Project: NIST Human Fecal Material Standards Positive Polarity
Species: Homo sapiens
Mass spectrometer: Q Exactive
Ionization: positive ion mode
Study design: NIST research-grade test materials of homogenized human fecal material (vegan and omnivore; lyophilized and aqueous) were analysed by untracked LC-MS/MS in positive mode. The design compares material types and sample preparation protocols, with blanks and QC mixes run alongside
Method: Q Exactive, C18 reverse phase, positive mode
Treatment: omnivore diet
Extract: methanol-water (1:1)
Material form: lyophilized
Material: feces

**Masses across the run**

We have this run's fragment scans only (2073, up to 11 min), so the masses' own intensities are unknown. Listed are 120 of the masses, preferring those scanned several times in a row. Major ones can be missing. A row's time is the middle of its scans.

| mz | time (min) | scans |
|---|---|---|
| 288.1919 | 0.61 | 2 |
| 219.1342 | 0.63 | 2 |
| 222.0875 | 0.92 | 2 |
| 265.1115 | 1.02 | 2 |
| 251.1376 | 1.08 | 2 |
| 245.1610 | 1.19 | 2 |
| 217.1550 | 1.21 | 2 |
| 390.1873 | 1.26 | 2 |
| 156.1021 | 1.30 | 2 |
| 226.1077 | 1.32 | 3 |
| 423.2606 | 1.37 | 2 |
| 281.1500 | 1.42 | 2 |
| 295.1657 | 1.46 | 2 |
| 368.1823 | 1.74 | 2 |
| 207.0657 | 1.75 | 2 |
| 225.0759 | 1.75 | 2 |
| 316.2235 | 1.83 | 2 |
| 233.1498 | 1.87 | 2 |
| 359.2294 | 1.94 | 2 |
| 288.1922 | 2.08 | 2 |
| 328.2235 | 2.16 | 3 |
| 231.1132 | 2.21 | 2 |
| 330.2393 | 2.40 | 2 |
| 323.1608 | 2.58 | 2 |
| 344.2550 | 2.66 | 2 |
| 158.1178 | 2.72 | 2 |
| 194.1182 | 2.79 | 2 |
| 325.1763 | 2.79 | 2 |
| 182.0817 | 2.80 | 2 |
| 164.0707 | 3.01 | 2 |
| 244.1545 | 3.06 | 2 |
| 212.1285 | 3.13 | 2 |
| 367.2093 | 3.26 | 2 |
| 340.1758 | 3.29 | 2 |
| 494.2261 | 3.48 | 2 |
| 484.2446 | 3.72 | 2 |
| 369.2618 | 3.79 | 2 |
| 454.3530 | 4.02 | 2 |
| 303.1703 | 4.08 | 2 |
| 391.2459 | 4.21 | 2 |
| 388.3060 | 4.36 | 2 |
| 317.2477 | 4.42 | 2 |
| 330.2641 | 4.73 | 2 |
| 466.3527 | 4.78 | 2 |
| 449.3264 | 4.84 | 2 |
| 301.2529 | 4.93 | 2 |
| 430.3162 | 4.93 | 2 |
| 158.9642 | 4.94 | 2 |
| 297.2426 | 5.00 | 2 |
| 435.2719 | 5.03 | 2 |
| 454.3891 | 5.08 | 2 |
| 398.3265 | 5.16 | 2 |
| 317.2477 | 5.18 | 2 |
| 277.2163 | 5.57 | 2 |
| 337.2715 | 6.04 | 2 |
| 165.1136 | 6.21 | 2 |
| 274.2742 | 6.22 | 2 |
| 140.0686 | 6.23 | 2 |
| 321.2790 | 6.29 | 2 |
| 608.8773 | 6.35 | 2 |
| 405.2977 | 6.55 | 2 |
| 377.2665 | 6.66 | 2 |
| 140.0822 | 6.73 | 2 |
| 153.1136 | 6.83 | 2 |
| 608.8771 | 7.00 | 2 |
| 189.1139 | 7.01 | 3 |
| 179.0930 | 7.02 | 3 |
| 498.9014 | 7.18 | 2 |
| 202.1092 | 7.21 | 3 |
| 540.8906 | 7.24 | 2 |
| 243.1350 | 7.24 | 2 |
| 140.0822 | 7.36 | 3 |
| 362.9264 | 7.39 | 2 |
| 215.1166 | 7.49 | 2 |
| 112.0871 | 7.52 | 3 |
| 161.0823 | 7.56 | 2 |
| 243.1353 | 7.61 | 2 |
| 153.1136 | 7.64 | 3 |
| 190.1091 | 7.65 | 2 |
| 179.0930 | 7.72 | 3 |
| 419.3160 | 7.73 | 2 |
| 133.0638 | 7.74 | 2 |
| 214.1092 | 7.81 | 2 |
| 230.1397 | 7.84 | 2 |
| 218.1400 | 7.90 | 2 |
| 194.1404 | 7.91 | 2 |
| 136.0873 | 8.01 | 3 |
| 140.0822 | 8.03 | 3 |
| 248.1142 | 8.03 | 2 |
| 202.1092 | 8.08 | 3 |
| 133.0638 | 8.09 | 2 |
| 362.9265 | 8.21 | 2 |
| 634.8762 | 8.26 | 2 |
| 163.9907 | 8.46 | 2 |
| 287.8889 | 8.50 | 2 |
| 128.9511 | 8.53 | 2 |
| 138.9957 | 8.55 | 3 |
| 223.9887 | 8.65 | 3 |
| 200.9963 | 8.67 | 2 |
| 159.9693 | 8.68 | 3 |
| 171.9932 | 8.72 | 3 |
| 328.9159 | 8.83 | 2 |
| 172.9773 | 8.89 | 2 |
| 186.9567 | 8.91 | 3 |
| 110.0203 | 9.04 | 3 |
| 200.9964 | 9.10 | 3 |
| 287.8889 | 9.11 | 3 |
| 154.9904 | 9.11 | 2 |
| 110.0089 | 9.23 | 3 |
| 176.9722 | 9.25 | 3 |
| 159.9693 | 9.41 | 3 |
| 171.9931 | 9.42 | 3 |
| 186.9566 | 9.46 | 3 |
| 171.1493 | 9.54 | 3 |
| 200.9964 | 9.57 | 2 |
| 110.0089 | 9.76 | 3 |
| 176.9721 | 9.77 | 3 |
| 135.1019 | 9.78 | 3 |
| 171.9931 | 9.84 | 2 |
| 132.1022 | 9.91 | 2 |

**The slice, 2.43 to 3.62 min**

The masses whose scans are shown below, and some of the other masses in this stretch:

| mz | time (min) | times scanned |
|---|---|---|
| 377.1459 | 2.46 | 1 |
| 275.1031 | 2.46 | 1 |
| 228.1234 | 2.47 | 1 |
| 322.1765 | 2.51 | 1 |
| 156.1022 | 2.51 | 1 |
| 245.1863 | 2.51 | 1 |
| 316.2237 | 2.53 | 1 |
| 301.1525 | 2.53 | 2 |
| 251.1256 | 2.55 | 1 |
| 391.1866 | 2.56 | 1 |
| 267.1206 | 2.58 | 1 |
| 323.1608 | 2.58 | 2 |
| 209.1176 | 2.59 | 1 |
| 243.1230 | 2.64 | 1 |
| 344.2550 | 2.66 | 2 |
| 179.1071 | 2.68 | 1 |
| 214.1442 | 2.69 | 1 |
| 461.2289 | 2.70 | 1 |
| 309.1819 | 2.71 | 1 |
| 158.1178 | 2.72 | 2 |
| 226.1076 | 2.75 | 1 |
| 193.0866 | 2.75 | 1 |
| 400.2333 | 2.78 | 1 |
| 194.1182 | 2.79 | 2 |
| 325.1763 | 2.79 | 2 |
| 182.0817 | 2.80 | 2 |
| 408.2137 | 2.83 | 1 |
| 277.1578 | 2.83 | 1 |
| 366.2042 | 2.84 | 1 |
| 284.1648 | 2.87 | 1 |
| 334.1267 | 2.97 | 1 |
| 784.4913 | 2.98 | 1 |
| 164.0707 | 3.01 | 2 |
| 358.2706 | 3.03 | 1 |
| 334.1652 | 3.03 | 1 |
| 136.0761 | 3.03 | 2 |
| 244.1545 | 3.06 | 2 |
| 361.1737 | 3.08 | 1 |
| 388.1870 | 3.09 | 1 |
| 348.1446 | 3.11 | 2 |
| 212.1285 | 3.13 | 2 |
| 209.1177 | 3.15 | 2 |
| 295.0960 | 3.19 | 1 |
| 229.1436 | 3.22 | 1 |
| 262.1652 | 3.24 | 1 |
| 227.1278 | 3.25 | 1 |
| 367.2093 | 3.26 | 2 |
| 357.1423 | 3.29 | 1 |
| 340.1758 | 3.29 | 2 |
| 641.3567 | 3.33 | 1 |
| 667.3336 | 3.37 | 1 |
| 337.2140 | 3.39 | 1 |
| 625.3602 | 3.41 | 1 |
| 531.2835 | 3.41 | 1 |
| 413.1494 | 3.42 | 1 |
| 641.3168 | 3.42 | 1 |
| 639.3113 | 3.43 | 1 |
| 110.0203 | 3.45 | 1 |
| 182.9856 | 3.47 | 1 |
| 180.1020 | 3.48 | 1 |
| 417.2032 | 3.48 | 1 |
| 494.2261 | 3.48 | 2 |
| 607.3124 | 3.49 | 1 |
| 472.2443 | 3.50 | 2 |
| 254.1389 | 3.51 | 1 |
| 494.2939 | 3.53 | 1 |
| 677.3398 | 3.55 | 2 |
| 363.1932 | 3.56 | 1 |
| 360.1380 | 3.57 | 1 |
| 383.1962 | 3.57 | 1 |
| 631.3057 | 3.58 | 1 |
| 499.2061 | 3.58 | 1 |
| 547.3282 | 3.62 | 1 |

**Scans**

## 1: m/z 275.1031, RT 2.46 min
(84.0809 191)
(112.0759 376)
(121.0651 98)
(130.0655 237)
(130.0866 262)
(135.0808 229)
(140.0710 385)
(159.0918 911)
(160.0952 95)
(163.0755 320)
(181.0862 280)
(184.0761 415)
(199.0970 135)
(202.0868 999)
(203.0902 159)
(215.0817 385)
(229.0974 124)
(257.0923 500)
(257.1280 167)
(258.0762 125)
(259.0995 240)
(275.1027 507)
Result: Formula only (level 4): C14H14N2O4, [M+H]+.
Fragment ions: 84.0809 C5H10N+; 112.0759 C6H10NO+; 121.0651 C8H9O+; 130.0655 C9H8N+; 135.0808 C9H11O+; 140.0710 C7H10NO2+; 159.0918 C10H11N2+; 163.0755 C10H11O2+; 181.0862 C10H13O3+ (loss of C4H2N2O); 184.0761 C12H10NO+ (loss of C2H5NO3); 202.0868 C12H12NO2+ (loss of C2H3NO2); 215.0817 C12H11N2O2+ (loss of C2H4O2); 229.0974 C13H13N2O2+ (loss of CH2O2); 257.0923 C14H13N2O3+ (loss of H2O); 258.0762 C14H12NO4+ (loss of NH3); 275.1027 C14H15N2O4+ precursor

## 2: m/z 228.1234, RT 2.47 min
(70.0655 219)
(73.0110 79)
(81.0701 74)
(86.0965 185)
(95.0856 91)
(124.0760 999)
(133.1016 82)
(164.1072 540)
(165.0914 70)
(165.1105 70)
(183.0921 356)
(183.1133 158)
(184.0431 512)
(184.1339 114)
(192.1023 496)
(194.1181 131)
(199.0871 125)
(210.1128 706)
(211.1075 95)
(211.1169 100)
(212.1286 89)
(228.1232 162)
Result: Likely formula C11H17NO4 ([M+H]+, ion C11H18NO4+). Estimated probability 0.86.
Fragment ions: 70.0655 C4H8N+; 81.0701 C6H9+; 86.0965 C5H12N+; 95.0856 C7H11+; 124.0760 C7H10NO+; 133.1016 C10H13+ (loss of CH5NO4); 164.1072 C10H14NO+ (loss of CH2O2 + H2O); 165.0914 C10H13O2+ (loss of CH5NO2); 184.1339 C10H18NO2+ (loss of CO2); 192.1023 C11H14NO2+ (loss of 2 H2O); 210.1128 C11H16NO3+ (loss of H2O); 228.1232 C11H18NO4+ precursor

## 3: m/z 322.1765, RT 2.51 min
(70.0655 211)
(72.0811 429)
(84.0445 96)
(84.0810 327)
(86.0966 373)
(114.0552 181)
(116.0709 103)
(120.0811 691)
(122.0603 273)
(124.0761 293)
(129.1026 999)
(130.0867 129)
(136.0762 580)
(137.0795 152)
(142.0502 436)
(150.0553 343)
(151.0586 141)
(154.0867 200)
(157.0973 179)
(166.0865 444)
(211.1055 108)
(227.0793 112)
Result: Likely formula C16H23N3O4 ([M+H]+, ion C16H24N3O4+). Estimated probability 0.98.
Fragment ions: 70.0655 C4H8N+; 72.0811 C4H10N+; 84.0445 C4H6NO+; 84.0810 C5H10N+; 86.0966 C5H12N+; 114.0552 C5H8NO2+; 116.0709 C5H10NO2+; 120.0811 C8H10N+; 122.0603 C7H8NO+; 124.0761 C7H10NO+; 129.1026 C6H13N2O+; 130.0867 C6H12NO2+; 136.0762 C8H10NO+; 142.0502 C6H8NO3+; 150.0553 C8H8NO2+; 154.0867 C8H12NO2+; 157.0973 C7H13N2O2+; 166.0865 C9H12NO2+

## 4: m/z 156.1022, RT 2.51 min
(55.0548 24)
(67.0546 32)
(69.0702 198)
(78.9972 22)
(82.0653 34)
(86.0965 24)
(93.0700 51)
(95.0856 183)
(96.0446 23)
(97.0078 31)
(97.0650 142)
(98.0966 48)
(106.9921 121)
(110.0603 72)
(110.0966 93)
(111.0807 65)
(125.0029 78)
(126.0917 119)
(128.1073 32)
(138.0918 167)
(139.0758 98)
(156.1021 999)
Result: Ion formula C8H14NO2+; adduct and structure open. Estimated probability 0.99.
Fragment ions: 55.0548 C4H7+; 67.0546 C5H7+ (loss of C3H7NO2); 69.0702 C5H9+ (loss of C3H5NO2); 82.0653 C5H8N+ (loss of C3H6O2); 86.0965 C5H12N+ (loss of C3H2O2); 93.0700 C7H9+ (loss of CH5NO2); 95.0856 C7H11+ (loss of CH3NO2); 96.0446 C5H6NO+ (loss of C3H8O); 97.0650 C6H9O+ (loss of C2H5NO); 98.0966 C6H12N+ (loss of C2H2O2); 110.0603 C6H8NO+ (loss of C2H6O); 110.0966 C7H12N+ (loss of CH2O2); 111.0807 C7H11O+ (loss of CH3NO); 126.0917 C7H12NO+ (loss of CH2O); 128.1073 C7H14NO+ (loss of CO); 138.0918 C8H12NO+ (loss of H2O); 139.0758 C8H11O2+ (loss of NH3); 156.1021 C8H14NO2+ precursor

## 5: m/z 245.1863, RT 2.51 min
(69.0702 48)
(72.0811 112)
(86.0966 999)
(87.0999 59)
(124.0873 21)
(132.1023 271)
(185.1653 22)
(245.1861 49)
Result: [M+H]+, C12H24N2O3, CCC(C)C(NC(=O)C(N)CC(C)C)C(=O)O, H-Leu-Ile-OH [level 2] Stereochemistry is not determined. Compound class: Organic acids and derivatives > Carboxylic acids and derivatives.
Fragment ions: 69.0702 C5H9+; 72.0811 C4H10N+; 86.0966 C5H12N+; 132.1023 C6H14NO2+; 185.1653 C10H21N2O+ (loss of C2H4O2); 245.1861 C12H25N2O3+ precursor

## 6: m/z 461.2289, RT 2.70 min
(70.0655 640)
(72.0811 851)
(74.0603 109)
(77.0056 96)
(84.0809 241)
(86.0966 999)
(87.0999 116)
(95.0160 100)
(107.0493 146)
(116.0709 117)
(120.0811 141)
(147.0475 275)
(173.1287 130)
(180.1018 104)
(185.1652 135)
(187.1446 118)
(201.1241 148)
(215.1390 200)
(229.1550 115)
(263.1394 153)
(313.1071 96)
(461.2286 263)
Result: Low-mass fragments fit 173.1287 C8H17N2O2+, 120.0811 C8H10N+, 116.0709 C5H10NO2+, 107.0493 C7H7O+, 86.0966 C5H12N+, 84.0809 C5H10N+, 74.0603 C3H8NO+, 72.0811 C4H10N+, 70.0655 C4H8N+. Often a marker: 86.0966 (leucine or isoleucine immonium), 84.0809 (lysine or pipecolate immonium), 70.0655 (proline immonium); isomers are possible. Formula candidates: C24H33N2O7+, score 0.44.

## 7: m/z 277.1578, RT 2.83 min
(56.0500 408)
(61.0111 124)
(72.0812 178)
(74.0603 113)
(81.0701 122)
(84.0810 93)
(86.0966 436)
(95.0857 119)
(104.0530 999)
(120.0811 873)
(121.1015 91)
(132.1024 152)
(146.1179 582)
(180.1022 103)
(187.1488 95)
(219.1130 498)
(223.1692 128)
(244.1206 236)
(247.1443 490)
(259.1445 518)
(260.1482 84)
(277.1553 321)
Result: Likely formula C12H24N2O3S ([M+H]+, ion C12H25N2O3S+). Estimated probability 0.92. Class: Carboxylic acids and derivatives. A better scan would help confirm this.
Fragment ions: 56.0500 C3H6N+; 61.0111 C2H5S+; 72.0812 C4H10N+; 74.0603 C3H8NO+; 81.0701 C6H9+; 84.0810 C5H10N+; 86.0966 C5H12N+; 95.0857 C7H11+; 104.0530 C4H10NS+; 120.0811 C8H10N+; 121.1015 C9H13+; 132.1024 C6H14NO2+; 146.1179 C7H16NO2+; 180.1022 C10H14NO2+; 277.1553 C12H25N2O3S+ precursor

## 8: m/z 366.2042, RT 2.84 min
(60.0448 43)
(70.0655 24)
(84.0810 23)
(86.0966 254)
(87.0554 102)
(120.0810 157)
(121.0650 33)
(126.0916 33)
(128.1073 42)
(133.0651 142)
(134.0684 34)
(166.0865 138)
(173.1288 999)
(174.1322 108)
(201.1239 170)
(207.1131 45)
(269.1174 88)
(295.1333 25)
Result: Tentatively Ser-Leu-Phe, CC(C)CC(NC(=O)C(N)CO)C(=O)NC(Cc1ccccc1)C(=O)O or a related isomer (C18H27N3O5, [M+H]+). Estimated probability 0.53. Class: Polypeptides.
Ranked candidates for C18H27N3O5 [M+H]+: Ser-Leu-Phe, CC(C)CC(NC(=O)C(N)CO)C(=O)NC(Cc1ccccc1)C(=O)O (0.26); Ser-Ile-Phe, CCC(C)C(NC(=O)C(N)CO)C(=O)NC(Cc1ccccc1)C(=O)O (0.07); not listed (0.67)
Fragment ions: 60.0448 C2H6NO+; 86.0966 C5H12N+; 87.0554 C3H7N2O+; 120.0810 C8H10N+; 128.1073 C7H14NO+; 133.0651 C9H9O+; 166.0865 C9H12NO2+; 173.1288 C8H17N2O2+; 201.1239 C9H17N2O3+; 207.1131 C11H15N2O2+; 269.1174 C17H17O3+

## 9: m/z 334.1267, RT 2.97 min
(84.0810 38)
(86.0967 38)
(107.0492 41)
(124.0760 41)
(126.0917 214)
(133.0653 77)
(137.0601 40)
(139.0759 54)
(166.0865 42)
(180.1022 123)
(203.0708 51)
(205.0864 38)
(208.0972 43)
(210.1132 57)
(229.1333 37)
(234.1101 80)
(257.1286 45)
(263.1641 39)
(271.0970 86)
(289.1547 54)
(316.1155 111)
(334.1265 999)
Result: Ion formula C15H21NNaO6+; adduct and structure open. Another ion of the same compound would help confirm this. Estimated probability 0.95.
Fragment ions: 84.0810 C5H10N+; 86.0967 C5H12N+; 107.0492 C7H7O+; 124.0760 C7H10NO+; 126.0917 C7H12NO+; 133.0653 C9H9O+; 137.0601 C8H9O2+; 139.0759 C8H11O2+; 166.0865 C9H12NO2+; 180.1022 C10H14NO2+; 203.0708 C12H11O3+; 205.0864 C12H13O3+; 208.0972 C11H14NO3+; 210.1132 C11H16NO3+; 234.1101 C11H17NNaO3+; 316.1155 C15H19NNaO5+ (loss of H2O); 334.1265 C15H21NNaO6+ precursor

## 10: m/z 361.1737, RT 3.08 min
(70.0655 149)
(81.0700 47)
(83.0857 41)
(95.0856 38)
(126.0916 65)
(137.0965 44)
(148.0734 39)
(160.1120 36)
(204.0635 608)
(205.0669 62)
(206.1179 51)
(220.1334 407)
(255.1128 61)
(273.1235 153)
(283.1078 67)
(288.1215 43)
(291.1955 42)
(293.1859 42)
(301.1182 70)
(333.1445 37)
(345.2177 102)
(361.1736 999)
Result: Ion formula C17H26N2NaO5+; adduct and structure open. Another ion of the same compound would help confirm this. Estimated probability 0.95.
Fragment ions: 70.0655 C4H8N+; 81.0700 C6H9+; 83.0857 C6H11+; 95.0856 C7H11+; 126.0916 C7H12NO+; 137.0965 C9H13O+; 148.0734 C7H11NNaO+; 160.1120 C11H14N+; 204.0635 C9H11NNaO3+; 206.1179 C12H16NO2+; 220.1334 C13H18NO2+; 255.1128 C15H15N2O2+; 273.1235 C15H17N2O3+; 288.1215 C14H19NNaO4+ (loss of C3H7NO); 293.1859 C16H25N2O3+ (loss of CHNaO2); 361.1736 C17H26N2NaO5+ precursor

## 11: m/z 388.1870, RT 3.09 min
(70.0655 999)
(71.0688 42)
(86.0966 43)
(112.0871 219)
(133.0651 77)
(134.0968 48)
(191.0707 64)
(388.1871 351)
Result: Formula only (level 4): C20H25N3O5, [M+H]+.
Fragment ions: 70.0655 C4H8N+; 86.0966 C5H12N+; 112.0871 C5H10N3+; 133.0651 C9H9O+; 134.0968 C9H12N+; 191.0707 C11H11O3+; 388.1871 C20H26N3O5+ precursor

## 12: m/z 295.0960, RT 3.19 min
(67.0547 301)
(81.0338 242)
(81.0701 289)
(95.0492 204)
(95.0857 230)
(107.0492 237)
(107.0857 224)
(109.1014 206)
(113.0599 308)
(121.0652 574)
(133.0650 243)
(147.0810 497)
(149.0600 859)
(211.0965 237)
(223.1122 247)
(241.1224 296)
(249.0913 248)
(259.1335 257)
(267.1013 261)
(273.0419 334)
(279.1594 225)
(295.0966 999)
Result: Best ion formula, uncertain: C18H15O4+. Estimated probability 0.76.
Fragment ions: 67.0547 C5H7+; 81.0338 C5H5O+; 81.0701 C6H9+; 95.0492 C6H7O+; 107.0492 C7H7O+; 113.0599 C6H9O2+; 121.0652 C8H9O+; 133.0650 C9H9O+; 147.0810 C10H11O+; 149.0600 C9H9O2+; 223.1122 C16H15O+ (loss of C2O3); 249.0913 C17H13O2+ (loss of CH2O2); 267.1013 C17H15O3+ (loss of CO); 295.0966 C18H15O4+ precursor

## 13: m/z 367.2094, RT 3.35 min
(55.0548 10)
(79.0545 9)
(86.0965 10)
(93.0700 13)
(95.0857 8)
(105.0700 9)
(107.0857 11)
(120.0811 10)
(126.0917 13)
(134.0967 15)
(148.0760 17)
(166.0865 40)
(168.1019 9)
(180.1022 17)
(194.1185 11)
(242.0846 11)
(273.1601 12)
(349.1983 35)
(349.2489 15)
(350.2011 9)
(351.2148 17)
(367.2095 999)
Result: Losses from the precursor: H2O to 349.1983. Low-mass fragments fit 134.0967 C9H12N+, 126.0917 C7H12NO+, 120.0811 C8H10N+, 107.0857 C8H11+, 105.0700 C8H9+, 95.0857 C7H11+, 93.0700 C7H9+, 86.0965 C5H12N+, 79.0545 C6H7+, 55.0548 C4H7+. Often a marker: 120.0811 (phenylalanine immonium), 86.0965 (leucine or isoleucine immonium); isomers are possible.

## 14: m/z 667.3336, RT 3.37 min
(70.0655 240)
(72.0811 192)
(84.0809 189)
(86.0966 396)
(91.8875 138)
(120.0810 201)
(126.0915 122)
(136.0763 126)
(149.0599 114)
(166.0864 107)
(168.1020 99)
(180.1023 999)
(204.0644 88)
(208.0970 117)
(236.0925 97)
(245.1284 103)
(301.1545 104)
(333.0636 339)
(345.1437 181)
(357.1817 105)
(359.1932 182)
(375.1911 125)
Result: Low-mass fragments fit 136.0763 C8H10NO+, 126.0915 C7H12NO+, 120.0810 C8H10N+, 86.0966 C5H12N+, 84.0809 C5H10N+, 72.0811 C4H10N+, 70.0655 C4H8N+. Often a marker: 120.0810 (phenylalanine immonium), 86.0966 (leucine or isoleucine immonium), 84.0809 (lysine or pipecolate immonium); isomers are possible.

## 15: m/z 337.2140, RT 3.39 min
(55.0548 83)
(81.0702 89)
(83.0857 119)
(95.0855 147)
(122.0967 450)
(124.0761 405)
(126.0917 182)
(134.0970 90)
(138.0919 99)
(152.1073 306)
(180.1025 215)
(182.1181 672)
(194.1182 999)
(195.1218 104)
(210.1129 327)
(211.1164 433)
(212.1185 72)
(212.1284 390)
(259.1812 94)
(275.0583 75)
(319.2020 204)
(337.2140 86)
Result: Best ion formula, uncertain: C21H30NaO2+. Another ion of the same compound would help confirm this. Some main peaks are unassigned, so the spectrum may be mixed.

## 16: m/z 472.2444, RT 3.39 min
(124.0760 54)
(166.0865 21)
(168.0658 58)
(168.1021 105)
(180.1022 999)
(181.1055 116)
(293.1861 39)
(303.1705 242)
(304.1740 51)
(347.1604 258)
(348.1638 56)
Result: Likely formula C25H33N3O6 ([M+H]+, ion C25H34N3O6+). A better scan would help confirm this. Estimated probability 0.78.
Fragment ions: 124.0760 C7H10NO+; 168.0658 C8H10NO3+; 168.1021 C9H14NO2+; 180.1022 C10H14NO2+; 303.1705 C17H23N2O3+; 347.1604 C18H23N2O5+

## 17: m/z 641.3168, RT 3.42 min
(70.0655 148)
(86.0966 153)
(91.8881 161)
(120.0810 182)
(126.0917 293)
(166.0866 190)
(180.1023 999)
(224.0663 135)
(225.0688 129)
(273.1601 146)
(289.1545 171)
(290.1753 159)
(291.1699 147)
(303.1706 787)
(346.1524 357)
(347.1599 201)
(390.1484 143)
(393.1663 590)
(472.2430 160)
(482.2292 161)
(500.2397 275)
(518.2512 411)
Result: Low-mass fragments fit 166.0866 C9H12NO2+, 126.0917 C7H12NO+, 120.0810 C8H10N+, 86.0966 C5H12N+, 70.0655 C4H8N+. Often a marker: 120.0810 (phenylalanine immonium), 86.0966 (leucine or isoleucine immonium); isomers are possible.

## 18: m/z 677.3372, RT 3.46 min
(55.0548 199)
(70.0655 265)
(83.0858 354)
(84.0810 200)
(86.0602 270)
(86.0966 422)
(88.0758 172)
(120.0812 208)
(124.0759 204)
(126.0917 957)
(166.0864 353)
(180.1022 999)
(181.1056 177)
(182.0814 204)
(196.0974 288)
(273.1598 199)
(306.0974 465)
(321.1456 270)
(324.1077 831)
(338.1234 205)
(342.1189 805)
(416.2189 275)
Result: Low-mass fragments fit 126.0917 C7H12NO+, 124.0759 C7H10NO+, 120.0812 C8H10N+, 88.0758 C4H10NO+, 86.0966 C5H12N+, 86.0602 C4H8NO+, 84.0810 C5H10N+, 83.0858 C6H11+, 70.0655 C4H8N+, 55.0548 C4H7+. Often a marker: 120.0812 (phenylalanine immonium), 86.0966 (leucine or isoleucine immonium), 84.0810 (lysine or pipecolate immonium); isomers are possible.

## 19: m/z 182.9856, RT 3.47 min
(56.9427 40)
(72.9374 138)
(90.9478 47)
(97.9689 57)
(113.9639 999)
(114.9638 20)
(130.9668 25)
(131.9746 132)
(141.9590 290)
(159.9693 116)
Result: Reads as inorganic or metal-containing ion. Estimated probability 0.80.

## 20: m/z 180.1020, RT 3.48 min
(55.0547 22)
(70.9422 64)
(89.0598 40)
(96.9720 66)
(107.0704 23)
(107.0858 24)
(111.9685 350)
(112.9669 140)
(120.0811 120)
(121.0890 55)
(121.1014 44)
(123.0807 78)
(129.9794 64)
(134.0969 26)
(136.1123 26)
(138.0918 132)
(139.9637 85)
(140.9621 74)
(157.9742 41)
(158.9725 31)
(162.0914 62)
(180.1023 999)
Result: Ion formula C10H14NO2+; adduct and structure open.

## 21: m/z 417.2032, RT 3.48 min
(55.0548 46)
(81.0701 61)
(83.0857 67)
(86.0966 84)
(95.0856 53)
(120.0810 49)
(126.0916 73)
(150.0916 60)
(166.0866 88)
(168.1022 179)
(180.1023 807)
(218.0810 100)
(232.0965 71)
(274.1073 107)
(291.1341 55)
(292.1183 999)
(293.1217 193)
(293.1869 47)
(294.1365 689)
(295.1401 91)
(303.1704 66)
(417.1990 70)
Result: Low-mass fragments fit 166.0866 C9H12NO2+, 150.0916 C9H12NO+, 126.0916 C7H12NO+, 95.0856 C7H11+, 86.0966 C5H12N+, 83.0857 C6H11+, 81.0701 C6H9+. Formula candidates: C22H29N2O6+, score 0.20.

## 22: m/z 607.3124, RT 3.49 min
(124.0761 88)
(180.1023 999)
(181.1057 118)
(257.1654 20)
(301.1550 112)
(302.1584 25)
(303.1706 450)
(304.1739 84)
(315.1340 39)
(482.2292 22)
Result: Best ion formula, uncertain: C33H43N4O7+. Estimated probability 0.89. Class: Tetrapyrroles and derivatives.
Fragment ions: 124.0761 C7H10NO+; 180.1023 C10H14NO2+; 301.1550 C17H21N2O3+; 303.1706 C17H23N2O3+

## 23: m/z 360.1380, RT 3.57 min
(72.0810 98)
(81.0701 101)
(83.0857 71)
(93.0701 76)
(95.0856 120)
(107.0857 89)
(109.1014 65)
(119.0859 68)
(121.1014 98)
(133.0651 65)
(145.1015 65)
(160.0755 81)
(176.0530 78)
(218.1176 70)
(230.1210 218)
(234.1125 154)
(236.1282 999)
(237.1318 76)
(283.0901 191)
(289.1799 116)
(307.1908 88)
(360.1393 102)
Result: Formula candidates: C18H22N3O3S+, score 0.83. If right, neutral C18H21N3O3S, [M+H]+. Under C18H22N3O3S+: assigned ions: 283.0901 C16H15N2OS+, 236.1282 C13H18NO3+, 234.1125 C13H16NO3+, 218.1176 C13H16NO2+, 176.0530 C10H10NS+, 160.0755 C10H10NO+, 145.1015 C11H13+, 133.0651 C9H9O+, 121.1014 C9H13+, 119.0859 C9H11+, 109.1014 C8H13+, 107.0857 C8H11+, 95.0856 C7H11+, 93.0701 C7H9+, 83.0857 C6H11+, 81.0701 C6H9+, 72.0810 C4H10N+.

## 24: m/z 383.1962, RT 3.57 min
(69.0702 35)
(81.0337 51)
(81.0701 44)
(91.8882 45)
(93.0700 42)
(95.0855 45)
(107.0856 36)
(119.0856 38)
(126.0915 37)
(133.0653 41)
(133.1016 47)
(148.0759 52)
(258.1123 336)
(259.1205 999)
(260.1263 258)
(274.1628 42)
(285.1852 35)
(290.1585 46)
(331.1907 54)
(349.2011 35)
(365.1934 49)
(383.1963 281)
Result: Best ion formula, uncertain: C22H27N2O4+. Estimated probability 0.72.
Fragment ions: 81.0337 C5H5O+; 81.0701 C6H9+; 93.0700 C7H9+; 95.0855 C7H11+; 133.0653 C9H9O+; 133.1016 C10H13+; 148.0759 C9H10NO+; 258.1123 C15H16NO3+; 259.1205 C15H17NO3+•; 383.1963 C22H27N2O4+ precursor

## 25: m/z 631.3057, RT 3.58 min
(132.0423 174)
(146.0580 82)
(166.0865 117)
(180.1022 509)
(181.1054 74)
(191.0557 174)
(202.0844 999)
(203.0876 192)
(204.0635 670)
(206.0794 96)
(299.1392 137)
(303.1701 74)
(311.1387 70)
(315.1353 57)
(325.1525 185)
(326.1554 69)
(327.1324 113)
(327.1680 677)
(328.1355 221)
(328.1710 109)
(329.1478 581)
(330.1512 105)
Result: Unknown.

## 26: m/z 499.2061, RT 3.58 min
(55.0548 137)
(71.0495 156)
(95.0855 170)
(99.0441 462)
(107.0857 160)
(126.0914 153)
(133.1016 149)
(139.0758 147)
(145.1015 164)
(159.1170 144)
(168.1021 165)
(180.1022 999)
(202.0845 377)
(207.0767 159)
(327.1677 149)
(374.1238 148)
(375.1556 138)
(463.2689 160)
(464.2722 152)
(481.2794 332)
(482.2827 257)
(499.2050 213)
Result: Low-mass fragments fit 159.1170 C12H15+, 145.1015 C11H13+, 139.0758 C8H11O2+, 133.1016 C10H13+, 126.0914 C7H12NO+, 107.0857 C8H11+, 99.0441 C5H7O2+, 95.0855 C7H11+, 71.0495 C4H7O+, 55.0548 C4H7+.

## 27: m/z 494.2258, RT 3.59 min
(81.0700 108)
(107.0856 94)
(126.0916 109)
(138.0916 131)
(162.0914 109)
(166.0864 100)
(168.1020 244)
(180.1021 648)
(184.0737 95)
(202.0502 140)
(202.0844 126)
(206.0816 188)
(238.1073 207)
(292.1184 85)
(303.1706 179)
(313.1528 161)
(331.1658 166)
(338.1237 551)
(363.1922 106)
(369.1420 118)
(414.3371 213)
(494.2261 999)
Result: Elutes with scan 16, and together they fit one molecule, C25H33N3O6, as [M+H]+ there and [M+Na]+ here. So this ion is probably C25H33N3NaO6+.
Fragment ions: 81.0700 C6H9+; 107.0856 C8H11+; 126.0916 C7H12NO+; 138.0916 C8H12NO+; 162.0914 C10H12NO+; 166.0864 C9H12NO2+; 168.1020 C9H14NO2+; 180.1021 C10H14NO2+; 202.0502 C11H8NO3+; 202.0844 C10H13NNaO2+; 206.0816 C11H12NO3+; 238.1073 C12H16NO4+; 292.1184 C15H18NO5+; 303.1706 C17H23N2O3+; 313.1528 C16H22N2NaO3+; 331.1658 C18H23N2O4+; 338.1237 C17H19N2NaO4+•; 363.1922 C19H27N2O5+; 369.1420 C18H22N2NaO5+; 494.2261 C25H33N3NaO6+ precursor

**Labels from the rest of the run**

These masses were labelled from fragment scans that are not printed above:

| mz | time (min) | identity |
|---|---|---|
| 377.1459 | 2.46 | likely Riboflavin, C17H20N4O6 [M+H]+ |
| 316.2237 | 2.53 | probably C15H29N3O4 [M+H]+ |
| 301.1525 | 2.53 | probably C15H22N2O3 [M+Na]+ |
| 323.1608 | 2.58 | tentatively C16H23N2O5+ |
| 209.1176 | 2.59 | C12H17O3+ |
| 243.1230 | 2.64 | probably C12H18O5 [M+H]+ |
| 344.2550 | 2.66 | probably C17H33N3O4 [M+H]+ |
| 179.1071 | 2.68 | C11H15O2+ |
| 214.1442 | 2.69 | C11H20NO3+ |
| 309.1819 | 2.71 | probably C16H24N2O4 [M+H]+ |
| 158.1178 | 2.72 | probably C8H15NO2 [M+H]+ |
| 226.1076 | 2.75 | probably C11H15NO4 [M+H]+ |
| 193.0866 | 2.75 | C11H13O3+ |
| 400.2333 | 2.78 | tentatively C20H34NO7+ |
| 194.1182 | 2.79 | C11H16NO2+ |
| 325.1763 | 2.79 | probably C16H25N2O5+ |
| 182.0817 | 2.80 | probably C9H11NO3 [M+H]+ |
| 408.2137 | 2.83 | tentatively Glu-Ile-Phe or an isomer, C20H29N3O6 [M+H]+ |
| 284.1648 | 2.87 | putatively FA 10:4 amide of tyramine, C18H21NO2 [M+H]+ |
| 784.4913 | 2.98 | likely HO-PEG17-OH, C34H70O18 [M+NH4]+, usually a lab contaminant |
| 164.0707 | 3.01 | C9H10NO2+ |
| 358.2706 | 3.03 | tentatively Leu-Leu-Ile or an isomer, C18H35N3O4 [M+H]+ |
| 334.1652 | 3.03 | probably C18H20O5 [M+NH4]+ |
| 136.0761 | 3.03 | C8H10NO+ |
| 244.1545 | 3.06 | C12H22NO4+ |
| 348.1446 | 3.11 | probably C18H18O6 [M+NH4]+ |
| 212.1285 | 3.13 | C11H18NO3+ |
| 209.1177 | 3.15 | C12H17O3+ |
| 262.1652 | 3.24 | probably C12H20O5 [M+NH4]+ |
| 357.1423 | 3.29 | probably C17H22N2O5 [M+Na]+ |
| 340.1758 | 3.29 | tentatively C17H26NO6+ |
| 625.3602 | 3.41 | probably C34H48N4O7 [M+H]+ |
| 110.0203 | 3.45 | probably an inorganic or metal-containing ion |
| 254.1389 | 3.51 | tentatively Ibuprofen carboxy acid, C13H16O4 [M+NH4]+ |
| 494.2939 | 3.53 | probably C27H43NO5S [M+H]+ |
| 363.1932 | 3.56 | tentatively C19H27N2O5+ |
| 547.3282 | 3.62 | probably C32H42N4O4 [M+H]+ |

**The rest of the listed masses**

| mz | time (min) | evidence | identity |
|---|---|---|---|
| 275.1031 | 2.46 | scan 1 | probably C14H14N2O4 [M+H]+ |
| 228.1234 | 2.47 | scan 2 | probably C11H17NO4 [M+H]+ |
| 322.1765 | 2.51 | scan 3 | probably C16H23N3O4 [M+H]+ |
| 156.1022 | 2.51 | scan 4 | C8H14NO2+ |
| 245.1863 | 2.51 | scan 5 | putatively H-Leu-Ile-OH or an isomer, C12H24N2O3 [M+H]+ |
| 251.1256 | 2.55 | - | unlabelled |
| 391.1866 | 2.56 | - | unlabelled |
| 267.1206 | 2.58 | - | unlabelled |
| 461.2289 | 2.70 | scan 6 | unlabelled |
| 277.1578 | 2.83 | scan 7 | probably C12H24N2O3S [M+H]+ |
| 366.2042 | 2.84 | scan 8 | tentatively Ser-Leu-Phe or an isomer, C18H27N3O5 [M+H]+ |
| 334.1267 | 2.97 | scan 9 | probably C15H21NNaO6+ |
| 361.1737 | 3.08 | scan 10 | probably C17H26N2NaO5+ |
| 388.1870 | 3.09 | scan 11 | probably C20H25N3O5 [M+H]+ |
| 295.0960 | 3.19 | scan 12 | tentatively C18H15O4+ |
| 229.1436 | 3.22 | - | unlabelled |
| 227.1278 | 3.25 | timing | probably [M+H-H2O]+ of the molecule that gives 262.1652 (C12H20O5) |
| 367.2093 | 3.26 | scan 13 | unlabelled |
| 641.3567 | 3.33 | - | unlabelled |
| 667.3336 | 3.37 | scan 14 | unlabelled |
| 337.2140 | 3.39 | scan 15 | tentatively C21H30NaO2+ (the spectrum may be mixed) |
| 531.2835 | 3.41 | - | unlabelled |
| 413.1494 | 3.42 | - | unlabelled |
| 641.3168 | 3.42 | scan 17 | unlabelled |
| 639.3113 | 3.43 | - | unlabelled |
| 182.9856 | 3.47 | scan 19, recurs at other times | probably an inorganic or metal-containing ion (perhaps background, or a peak's tail) |
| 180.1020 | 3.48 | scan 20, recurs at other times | probably C10H14NO2+ (perhaps background, or a peak's tail) |
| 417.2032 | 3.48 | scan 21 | unlabelled |
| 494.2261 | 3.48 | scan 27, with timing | probably [M+Na]+ of the molecule that gives 472.2443 (C25H33N3O6) |
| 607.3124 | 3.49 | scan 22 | tentatively C33H43N4O7+ |
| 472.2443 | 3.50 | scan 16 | probably C25H33N3O6 [M+H]+ |
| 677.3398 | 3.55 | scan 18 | unlabelled |
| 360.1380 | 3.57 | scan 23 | unlabelled |
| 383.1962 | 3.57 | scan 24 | tentatively C22H27N2O4+ |
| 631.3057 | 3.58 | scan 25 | unlabelled |
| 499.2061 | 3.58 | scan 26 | unlabelled |

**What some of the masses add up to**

- At 3.24 min, 2 masses probably come from one molecule, C12H20O5: 262.1652 [M+NH4]+ and 227.1278 [M+H-H2O]+.
- At 3.50 min, 2 masses probably come from one molecule, C25H33N3O6: 472.2443 [M+H]+ and 494.2261 [M+Na]+.